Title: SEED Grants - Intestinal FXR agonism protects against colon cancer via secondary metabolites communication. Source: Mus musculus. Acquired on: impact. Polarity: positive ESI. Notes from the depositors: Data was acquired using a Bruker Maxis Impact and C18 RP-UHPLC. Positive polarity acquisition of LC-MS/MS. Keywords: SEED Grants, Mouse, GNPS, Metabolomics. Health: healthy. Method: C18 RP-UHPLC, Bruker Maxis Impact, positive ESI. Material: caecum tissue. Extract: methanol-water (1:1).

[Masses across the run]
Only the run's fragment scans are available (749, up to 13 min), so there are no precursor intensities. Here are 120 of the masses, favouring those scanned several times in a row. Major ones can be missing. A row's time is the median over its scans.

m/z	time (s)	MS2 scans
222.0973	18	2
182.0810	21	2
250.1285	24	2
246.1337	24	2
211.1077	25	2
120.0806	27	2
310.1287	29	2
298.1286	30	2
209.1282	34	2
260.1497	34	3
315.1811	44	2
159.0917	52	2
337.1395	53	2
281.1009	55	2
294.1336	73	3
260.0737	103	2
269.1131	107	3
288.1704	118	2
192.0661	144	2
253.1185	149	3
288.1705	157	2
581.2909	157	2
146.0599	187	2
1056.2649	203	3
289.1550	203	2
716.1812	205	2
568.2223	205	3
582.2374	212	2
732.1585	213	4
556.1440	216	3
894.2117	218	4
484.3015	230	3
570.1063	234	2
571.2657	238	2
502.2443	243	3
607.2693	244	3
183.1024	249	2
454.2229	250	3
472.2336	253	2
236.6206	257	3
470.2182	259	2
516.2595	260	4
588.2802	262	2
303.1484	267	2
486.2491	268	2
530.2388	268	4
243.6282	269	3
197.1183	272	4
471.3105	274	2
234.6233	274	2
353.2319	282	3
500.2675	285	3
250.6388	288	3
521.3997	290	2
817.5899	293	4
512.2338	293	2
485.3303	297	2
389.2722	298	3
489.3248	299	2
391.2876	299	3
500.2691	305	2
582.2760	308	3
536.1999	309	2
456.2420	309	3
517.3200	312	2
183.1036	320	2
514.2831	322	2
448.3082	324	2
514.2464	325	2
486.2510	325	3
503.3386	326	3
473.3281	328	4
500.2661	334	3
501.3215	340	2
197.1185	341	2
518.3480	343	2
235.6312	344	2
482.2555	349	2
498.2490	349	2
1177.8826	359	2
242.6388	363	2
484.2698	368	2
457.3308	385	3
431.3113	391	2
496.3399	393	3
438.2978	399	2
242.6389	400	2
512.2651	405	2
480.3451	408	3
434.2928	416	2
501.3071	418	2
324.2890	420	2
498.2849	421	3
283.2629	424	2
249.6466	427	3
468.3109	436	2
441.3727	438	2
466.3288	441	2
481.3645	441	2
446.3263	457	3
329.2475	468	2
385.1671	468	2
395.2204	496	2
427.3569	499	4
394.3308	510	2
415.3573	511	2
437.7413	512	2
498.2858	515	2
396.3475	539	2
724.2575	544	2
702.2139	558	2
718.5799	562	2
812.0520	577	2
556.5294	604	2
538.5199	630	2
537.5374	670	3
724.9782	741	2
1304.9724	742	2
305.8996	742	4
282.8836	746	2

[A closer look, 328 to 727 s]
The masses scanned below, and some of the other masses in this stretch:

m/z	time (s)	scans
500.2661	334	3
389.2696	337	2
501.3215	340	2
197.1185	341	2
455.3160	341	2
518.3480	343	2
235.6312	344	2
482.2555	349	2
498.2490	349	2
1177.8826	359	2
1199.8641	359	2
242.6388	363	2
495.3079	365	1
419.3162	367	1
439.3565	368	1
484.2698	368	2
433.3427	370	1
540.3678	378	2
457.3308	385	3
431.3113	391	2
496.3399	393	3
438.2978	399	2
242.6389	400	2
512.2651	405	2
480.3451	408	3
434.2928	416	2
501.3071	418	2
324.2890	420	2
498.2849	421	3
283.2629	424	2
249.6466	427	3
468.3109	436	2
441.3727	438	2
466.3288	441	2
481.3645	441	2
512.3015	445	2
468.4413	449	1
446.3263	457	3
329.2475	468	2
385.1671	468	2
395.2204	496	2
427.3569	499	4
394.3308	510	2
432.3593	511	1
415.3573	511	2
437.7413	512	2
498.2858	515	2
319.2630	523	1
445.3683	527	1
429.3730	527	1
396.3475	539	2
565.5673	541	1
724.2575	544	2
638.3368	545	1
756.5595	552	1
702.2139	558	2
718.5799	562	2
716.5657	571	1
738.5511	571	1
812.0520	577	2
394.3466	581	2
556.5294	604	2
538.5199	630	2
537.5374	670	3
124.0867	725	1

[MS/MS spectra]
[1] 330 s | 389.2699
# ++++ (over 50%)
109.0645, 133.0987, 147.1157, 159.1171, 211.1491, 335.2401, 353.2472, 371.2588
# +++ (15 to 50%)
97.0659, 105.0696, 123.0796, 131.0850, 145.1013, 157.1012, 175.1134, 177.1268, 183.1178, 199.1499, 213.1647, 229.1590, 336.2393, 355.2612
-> Best ion formula, uncertain: C24H37O4+. Confidence 0.84. Class: Steroids and steroid derivatives.
Peak assignments:
105.0696 C8H9+
109.0645 C7H9O+
123.0796 C8H11O+
131.0850 C10H11+
145.1013 C11H13+
157.1012 C12H13+
159.1171 C12H15+
177.1268 C12H17O+
229.1590 C16H21O+ (loss of C8H16O3)
353.2472 C24H33O2+ (loss of 2 H2O)
371.2588 C24H35O3+ (loss of H2O)

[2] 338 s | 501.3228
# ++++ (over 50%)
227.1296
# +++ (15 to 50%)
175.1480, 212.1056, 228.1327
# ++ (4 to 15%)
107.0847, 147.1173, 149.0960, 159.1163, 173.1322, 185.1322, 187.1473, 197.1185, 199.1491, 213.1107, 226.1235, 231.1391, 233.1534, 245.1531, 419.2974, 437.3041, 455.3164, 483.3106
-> Ion C30H45O6+, likely [M+H]+ of C30H44O6; structure open.

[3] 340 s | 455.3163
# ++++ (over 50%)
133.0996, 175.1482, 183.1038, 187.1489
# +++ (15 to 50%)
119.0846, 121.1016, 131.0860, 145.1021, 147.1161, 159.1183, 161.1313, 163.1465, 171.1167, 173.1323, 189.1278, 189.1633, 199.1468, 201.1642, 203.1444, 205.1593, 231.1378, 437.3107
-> The ion is C29H43O4+.

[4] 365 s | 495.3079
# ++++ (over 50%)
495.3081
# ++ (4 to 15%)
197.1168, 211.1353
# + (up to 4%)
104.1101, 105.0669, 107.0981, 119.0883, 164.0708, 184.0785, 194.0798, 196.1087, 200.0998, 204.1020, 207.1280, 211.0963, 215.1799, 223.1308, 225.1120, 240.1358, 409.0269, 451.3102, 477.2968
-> Best ion formula, uncertain: C29H44NaO5+. This ion alone may not settle the call.

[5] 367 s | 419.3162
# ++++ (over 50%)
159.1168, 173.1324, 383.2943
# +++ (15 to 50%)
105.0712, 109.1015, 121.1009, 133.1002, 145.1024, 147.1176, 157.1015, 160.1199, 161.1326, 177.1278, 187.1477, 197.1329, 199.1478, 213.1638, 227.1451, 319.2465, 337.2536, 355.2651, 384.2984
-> The ion is C26H43O4+. Confidence 1.00. Class: Steroids and steroid derivatives.
Ranked candidates:
10% CCOC(=O)CCC(C)C1CCC2C3C(O)C(O)C4CC(O)CCC4(C)C3CCC12C as [M+H-H2O]+
8% CCOC(=O)CCC(C)C1CCC2C3CC(=O)C4CC(O)CCC4(C)C3CCC12C as [M+H]+ (in silico)
82% something else
Peak assignments:
109.1015 C8H13+
121.1009 C9H13+
133.1002 C10H13+
147.1176 C11H15+
157.1015 C12H13+
159.1168 C12H15+
161.1326 C12H17+
173.1324 C13H17+
177.1278 C12H17O+
187.1477 C14H19+
197.1329 C15H17+
199.1478 C15H19+
213.1638 C16H21+
337.2536 C24H33O+
383.2943 C26H39O2+ (loss of 2 H2O)

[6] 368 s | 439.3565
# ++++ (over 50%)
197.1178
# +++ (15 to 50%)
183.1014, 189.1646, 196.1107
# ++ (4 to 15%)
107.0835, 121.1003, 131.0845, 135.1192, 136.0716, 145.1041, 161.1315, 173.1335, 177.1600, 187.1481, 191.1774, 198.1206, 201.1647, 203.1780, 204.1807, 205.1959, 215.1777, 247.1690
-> The ion is C30H47O2+. This scan alone may not settle the call. Much of the strong signal is not assigned to this ion.

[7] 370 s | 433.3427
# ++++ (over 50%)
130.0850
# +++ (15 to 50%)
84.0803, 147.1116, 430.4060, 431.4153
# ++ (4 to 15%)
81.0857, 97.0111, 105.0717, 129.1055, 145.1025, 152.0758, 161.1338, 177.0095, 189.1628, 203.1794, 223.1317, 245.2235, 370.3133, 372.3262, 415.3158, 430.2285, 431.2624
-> The ion is C26H45N2O3+.

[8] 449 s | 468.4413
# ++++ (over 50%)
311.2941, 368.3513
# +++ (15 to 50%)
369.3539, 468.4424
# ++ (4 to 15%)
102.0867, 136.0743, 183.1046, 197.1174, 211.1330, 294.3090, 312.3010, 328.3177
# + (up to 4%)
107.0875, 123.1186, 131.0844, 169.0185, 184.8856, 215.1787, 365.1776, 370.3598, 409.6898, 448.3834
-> [M+H]+ of C29H57NO3; probably CCCCCCCCCCCCCCCCCC(=O)OCCN1C(C)(C)CC(O)CC1(C)C or a near isomer. Confidence 0.73. Class: Fatty Acyls.
Peak assignments:
197.1174 C11H17O3+
211.1330 C12H19O3+
311.2941 C20H39O2+ (loss of C9H19NO)
368.3513 C23H46NO2+ (loss of C6H12O)
468.4424 precursor

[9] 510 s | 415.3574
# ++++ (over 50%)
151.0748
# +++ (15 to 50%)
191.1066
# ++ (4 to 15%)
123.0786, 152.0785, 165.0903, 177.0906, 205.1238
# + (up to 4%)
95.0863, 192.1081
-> Ion C28H47O2+, likely [M+H]+ of C28H46O2; structure open. Confidence 0.70. Class: Prenol lipids.
Ranked candidates for C28H46O2 [M+H]+:
28% CC(C)=CCCC(C)CCCC(C)CCCC1(C)CCc2cc(O)c(C)c(C)c2O1
13% CC(C)=CCCC(C)CCCC(C)CCCC1(C)CCc2c(C)c(O)cc(C)c2O1
59% something else
Peak assignments:
151.0748 C9H11O2+
165.0903 C10H13O2+
177.0906 C11H13O2+
191.1066 C12H15O2+

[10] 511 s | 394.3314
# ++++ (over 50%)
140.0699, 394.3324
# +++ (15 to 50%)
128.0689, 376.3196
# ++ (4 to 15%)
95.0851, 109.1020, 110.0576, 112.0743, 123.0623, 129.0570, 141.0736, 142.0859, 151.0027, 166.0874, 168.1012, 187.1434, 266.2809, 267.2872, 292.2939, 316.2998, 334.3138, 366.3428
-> The ion is C24H44NO3+. This scan alone may not settle the call. Confidence 0.97.
Peak assignments:
95.0851 C7H11+
109.1020 C8H13+
140.0699 C7H10NO2+
142.0859 C7H12NO2+
168.1012 C9H14NO2+
316.2998 C22H38N+ (loss of C2H6O3)
376.3196 C24H42NO2+ (loss of H2O)
394.3324 precursor

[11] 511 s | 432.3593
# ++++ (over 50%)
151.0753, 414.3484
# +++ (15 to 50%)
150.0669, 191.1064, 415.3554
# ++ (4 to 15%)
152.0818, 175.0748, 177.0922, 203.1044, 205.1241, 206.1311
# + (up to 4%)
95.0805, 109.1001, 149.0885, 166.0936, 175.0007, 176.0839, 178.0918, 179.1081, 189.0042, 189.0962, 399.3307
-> Mass differences fit H2O to 414.3484. Low-mass fragments fit 152.0818 C7H10N3O+. Tentative formulas, best first: C24H51NO3P+, score 0.24; C26H46N3O2+, score 0.19.

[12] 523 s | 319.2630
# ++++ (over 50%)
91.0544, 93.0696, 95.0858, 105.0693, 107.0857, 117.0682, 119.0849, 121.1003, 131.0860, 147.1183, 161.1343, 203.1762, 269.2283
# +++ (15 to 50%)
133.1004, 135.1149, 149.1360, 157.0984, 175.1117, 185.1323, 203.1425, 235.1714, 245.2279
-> Tentatively the lipid FA 20:4 methyl ester (C21H34O2, [M+H]+). Confidence 0.58.
Peak assignments:
91.0544 C7H7+
93.0696 C7H9+
95.0858 C7H11+
105.0693 C8H9+
107.0857 C8H11+
119.0849 C9H11+
121.1003 C9H13+ (loss of C12H22O2)
131.0860 C10H11+ (loss of C11H24O2)
133.1004 C10H13+ (loss of C11H22O2)
175.1117 C12H15O+ (loss of C9H20O)
203.1425 C14H19O+ (loss of C7H16O)

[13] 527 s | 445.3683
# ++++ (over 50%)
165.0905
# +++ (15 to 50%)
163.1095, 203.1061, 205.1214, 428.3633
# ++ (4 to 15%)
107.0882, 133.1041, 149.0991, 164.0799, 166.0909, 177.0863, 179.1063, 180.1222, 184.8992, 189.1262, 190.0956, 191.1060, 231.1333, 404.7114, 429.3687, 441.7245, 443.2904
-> Ion C29H49O3+, likely [M+H]+ of C29H48O3; structure open. Confidence 0.72. Class: Prenol lipids.
Peak assignments:
165.0905 C10H13O2+
179.1063 C11H15O2+
191.1060 C12H15O2+
203.1061 C13H15O2+
205.1214 C13H17O2+
428.3633 C29H48O2+•

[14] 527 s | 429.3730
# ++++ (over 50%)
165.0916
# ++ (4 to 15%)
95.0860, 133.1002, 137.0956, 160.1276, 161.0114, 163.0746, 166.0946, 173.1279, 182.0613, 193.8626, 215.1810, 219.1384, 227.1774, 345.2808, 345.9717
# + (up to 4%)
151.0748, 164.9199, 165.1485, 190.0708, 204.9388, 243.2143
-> Best ion formula, uncertain: C29H49O2+. Confidence 0.80.
Peak assignments:
95.0860 C7H11+
133.1002 C10H13+
137.0956 C9H13O+
163.0746 C10H11O2+
165.0916 C10H13O2+
219.1384 C14H19O2+

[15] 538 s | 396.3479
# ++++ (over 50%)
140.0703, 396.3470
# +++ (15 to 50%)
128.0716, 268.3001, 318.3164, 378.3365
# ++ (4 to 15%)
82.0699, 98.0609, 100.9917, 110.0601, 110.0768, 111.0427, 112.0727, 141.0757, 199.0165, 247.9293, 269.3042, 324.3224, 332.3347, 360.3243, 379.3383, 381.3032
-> The ion is C24H46NO3+. This scan alone may not settle the call. Confidence 0.90.
Ranked candidates:
13% 1-(2-hydroxyethyl)-3-octadecylpyrrole-2,5-diol, CCCCCCCCCCCCCCCCCCc1cc(O)n(CCO)c1O as [M+H]+
3% 5beta-Cholane-3alpha,7alpha,12alpha-triol, CCCC(C)C1CCC2C3C(O)CC4CC(O)CCC4(C)C3CC(O)C12C as [M+NH4]+
84% something else
Peak assignments:
98.0609 C5H8NO+
110.0601 C6H8NO+
140.0703 C7H10NO2+
268.3001 C18H38N+ (loss of C6H8O3)
318.3164 C22H40N+ (loss of C2H6O3)
360.3243 C24H42NO+ (loss of 2 H2O)
378.3365 C24H44NO2+ (loss of H2O)
396.3470 precursor

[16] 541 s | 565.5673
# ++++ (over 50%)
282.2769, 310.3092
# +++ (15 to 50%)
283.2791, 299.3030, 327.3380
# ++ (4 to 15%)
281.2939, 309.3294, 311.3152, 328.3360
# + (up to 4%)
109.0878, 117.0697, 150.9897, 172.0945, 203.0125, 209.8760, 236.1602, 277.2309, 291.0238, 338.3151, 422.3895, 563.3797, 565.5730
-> [M+H]+ of C36H72N2O2; probably N-[2-(hexadecanoylamino)ethyl]octadecanamide, CCCCCCCCCCCCCCCCCC(=O)NCCNC(=O)CCCCCCCCCCCCCCC or a near isomer. Confidence 0.74. Class: Fatty Acyls. This scan alone may not settle the call.
Peak assignments:
281.2939 C18H37N2+
310.3092 C20H40NO+
327.3380 C20H43N2O+

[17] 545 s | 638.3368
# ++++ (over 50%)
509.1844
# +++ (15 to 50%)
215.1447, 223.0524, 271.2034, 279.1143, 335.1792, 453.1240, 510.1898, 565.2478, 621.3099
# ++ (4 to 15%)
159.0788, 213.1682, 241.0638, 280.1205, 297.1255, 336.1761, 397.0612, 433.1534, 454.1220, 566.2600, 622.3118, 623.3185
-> Tentatively CC(C)(C)c1ccc(OP2OCC3(CO2)COP(=O)(Oc2ccc(C(C)(C)C)cc2C(C)(C)C)OC3)c(C(C)(C)C)c1 (C33H50O7P2, [M+NH4]+). Confidence 0.53.
Ranked candidates for C33H50O7P2 [M+NH4]+:
53% CC(C)(C)c1ccc(OP2OCC3(CO2)COP(=O)(Oc2ccc(C(C)(C)C)cc2C(C)(C)C)OC3)c(C(C)(C)C)c1
47% something else
Peak assignments:
223.0524 C11H12O3P+
279.1143 C15H20O3P+
297.1255 C15H22O4P+
335.1792 C26H23+
397.0612 C17H19O7P2+
433.1534 C19H31O7P2+
453.1240 C21H27O7P2+ (loss of C12H27N)
509.1844 C25H35O7P2+ (loss of C8H19N)
565.2478 C29H43O7P2+ (loss of C4H11N)
621.3099 C33H51O7P2+ (loss of NH3)

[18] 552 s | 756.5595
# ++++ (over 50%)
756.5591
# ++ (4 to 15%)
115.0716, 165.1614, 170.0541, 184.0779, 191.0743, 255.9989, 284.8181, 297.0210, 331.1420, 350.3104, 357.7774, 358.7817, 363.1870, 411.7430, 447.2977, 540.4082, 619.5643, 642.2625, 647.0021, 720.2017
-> The ion is C40H79NNaO10+. This ion alone may not settle the call.

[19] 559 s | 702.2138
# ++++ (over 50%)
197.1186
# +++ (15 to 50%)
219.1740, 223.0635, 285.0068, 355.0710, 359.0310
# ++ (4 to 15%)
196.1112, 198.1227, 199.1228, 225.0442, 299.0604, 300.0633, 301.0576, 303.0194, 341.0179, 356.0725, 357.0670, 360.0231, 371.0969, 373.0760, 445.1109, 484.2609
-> Likely siloxane background ion. Confidence 0.95.

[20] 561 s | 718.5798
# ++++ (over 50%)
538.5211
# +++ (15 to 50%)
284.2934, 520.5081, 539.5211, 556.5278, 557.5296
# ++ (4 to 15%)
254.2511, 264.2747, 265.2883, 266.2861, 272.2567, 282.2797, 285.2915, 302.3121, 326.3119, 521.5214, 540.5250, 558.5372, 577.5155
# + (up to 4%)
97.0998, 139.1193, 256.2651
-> Probably HexCer 34:0;O3, C40H79NO9, as [M+H]+. Confidence 0.73.
Peak assignments:
265.2883 C19H37+
282.2797 C18H36NO+
284.2934 C18H38NO+
520.5081 C34H66NO2+ (loss of C6H14O7)
538.5211 C34H68NO3+ (loss of C6H12O6)
556.5278 C34H70NO4+ (loss of C6H10O5)

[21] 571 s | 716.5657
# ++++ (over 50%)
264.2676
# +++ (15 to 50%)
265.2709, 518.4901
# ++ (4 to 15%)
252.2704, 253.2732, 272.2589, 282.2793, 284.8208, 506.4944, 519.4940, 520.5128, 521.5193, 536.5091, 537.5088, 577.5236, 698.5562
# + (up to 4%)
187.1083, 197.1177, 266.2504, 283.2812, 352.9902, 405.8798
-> Probably HexCer 34:1;O3, C40H77NO9, as [M+H]+. This scan alone may not settle the call. Confidence 0.71.
Peak assignments:
264.2676 C18H34N+
272.2589 C16H34NO2+
282.2793 C18H36NO+
506.4944 C33H64NO2+
519.4940 C38H63+
698.5562 C40H76NO8+ (loss of H2O)

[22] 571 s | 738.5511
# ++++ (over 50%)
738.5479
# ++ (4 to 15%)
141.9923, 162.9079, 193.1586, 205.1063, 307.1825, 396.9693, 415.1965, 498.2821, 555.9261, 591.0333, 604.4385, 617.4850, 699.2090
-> The ion is C40H77NNaO9+. This ion alone may not settle the call.

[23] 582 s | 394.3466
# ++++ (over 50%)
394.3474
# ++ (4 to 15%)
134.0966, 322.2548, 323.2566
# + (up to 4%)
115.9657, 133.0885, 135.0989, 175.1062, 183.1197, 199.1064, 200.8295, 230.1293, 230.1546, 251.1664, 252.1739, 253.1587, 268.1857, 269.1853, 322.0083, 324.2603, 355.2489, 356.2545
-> The ion is C28H44N+. This scan alone may not settle the call.

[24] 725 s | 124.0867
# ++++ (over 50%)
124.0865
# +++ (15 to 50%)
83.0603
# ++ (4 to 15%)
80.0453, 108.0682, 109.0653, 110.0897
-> The ion is C6H10N3+. Confidence 0.99.
Peak assignments:
83.0603 C4H7N2+ (loss of C2H3N)
108.0682 C6H8N2+•
124.0865 precursor

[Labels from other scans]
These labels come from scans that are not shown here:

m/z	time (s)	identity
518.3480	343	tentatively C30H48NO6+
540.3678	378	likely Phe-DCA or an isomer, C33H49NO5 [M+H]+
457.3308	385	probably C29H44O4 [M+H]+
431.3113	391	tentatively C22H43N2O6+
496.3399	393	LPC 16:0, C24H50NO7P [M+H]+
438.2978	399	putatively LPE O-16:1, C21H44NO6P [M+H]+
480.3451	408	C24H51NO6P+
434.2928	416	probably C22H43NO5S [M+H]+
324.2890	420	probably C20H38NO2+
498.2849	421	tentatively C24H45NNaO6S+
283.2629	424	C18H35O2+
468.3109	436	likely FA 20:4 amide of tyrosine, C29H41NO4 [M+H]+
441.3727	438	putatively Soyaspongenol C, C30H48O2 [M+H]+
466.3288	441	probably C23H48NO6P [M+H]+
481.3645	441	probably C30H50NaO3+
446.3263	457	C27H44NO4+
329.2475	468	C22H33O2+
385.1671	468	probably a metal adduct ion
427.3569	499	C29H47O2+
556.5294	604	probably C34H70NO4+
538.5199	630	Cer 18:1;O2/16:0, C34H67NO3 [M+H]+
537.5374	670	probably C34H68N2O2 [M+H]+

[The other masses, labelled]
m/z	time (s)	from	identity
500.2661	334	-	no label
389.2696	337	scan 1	tentatively C24H37O4+
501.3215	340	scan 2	probably C30H44O6 [M+H]+
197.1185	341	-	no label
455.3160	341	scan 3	probably C29H43O4+
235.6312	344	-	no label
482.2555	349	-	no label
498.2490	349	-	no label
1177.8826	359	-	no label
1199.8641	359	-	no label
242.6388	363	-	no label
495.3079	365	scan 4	tentatively C29H44NaO5+
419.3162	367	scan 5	C26H43O4+
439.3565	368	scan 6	probably C30H47O2+ (the spectrum may be mixed)
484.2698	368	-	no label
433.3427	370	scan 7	probably C26H45N2O3+
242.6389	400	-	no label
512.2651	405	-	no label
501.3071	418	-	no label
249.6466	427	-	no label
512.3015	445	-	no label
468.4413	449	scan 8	likely CCCCCCCCCCCCCCCCCC(=O)OCCN1C(C)(C)CC(O)CC1(C)C or an isomer, C29H57NO3 [M+H]+, usually a lab contaminant
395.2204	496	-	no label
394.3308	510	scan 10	probably C24H44NO3+
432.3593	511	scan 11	no label
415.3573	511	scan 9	probably C28H46O2 [M+H]+
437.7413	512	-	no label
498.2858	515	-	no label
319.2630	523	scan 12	tentatively FA 20:4 methyl ester, C21H34O2 [M+H]+
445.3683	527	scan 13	probably C29H48O3 [M+H]+
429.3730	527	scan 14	tentatively C29H49O2+
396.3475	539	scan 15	probably C24H46NO3+
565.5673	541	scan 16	likely N-[2-(hexadecanoylamino)ethyl]octadecanamide or an isomer, C36H72N2O2 [M+H]+, usually a lab contaminant
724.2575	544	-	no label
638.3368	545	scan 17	tentatively CC(C)(C)c1ccc(OP2OCC3(CO2)COP(=O)(Oc2ccc(C(C)(C)C)cc2C(C)(C)C)OC3)c(C(C)(C)C)c1, C33H50O7P2 [M+NH4]+, usually a lab contaminant
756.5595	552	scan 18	probably C40H79NNaO10+
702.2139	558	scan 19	probably a siloxane background ion
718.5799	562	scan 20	likely HexCer 34:0;O3, C40H79NO9 [M+H]+
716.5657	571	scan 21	likely HexCer 34:1;O3, C40H77NO9 [M+H]+
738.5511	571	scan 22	probably C40H77NNaO9+
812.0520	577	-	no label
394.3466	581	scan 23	probably C28H44N+
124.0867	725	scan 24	C6H10N3+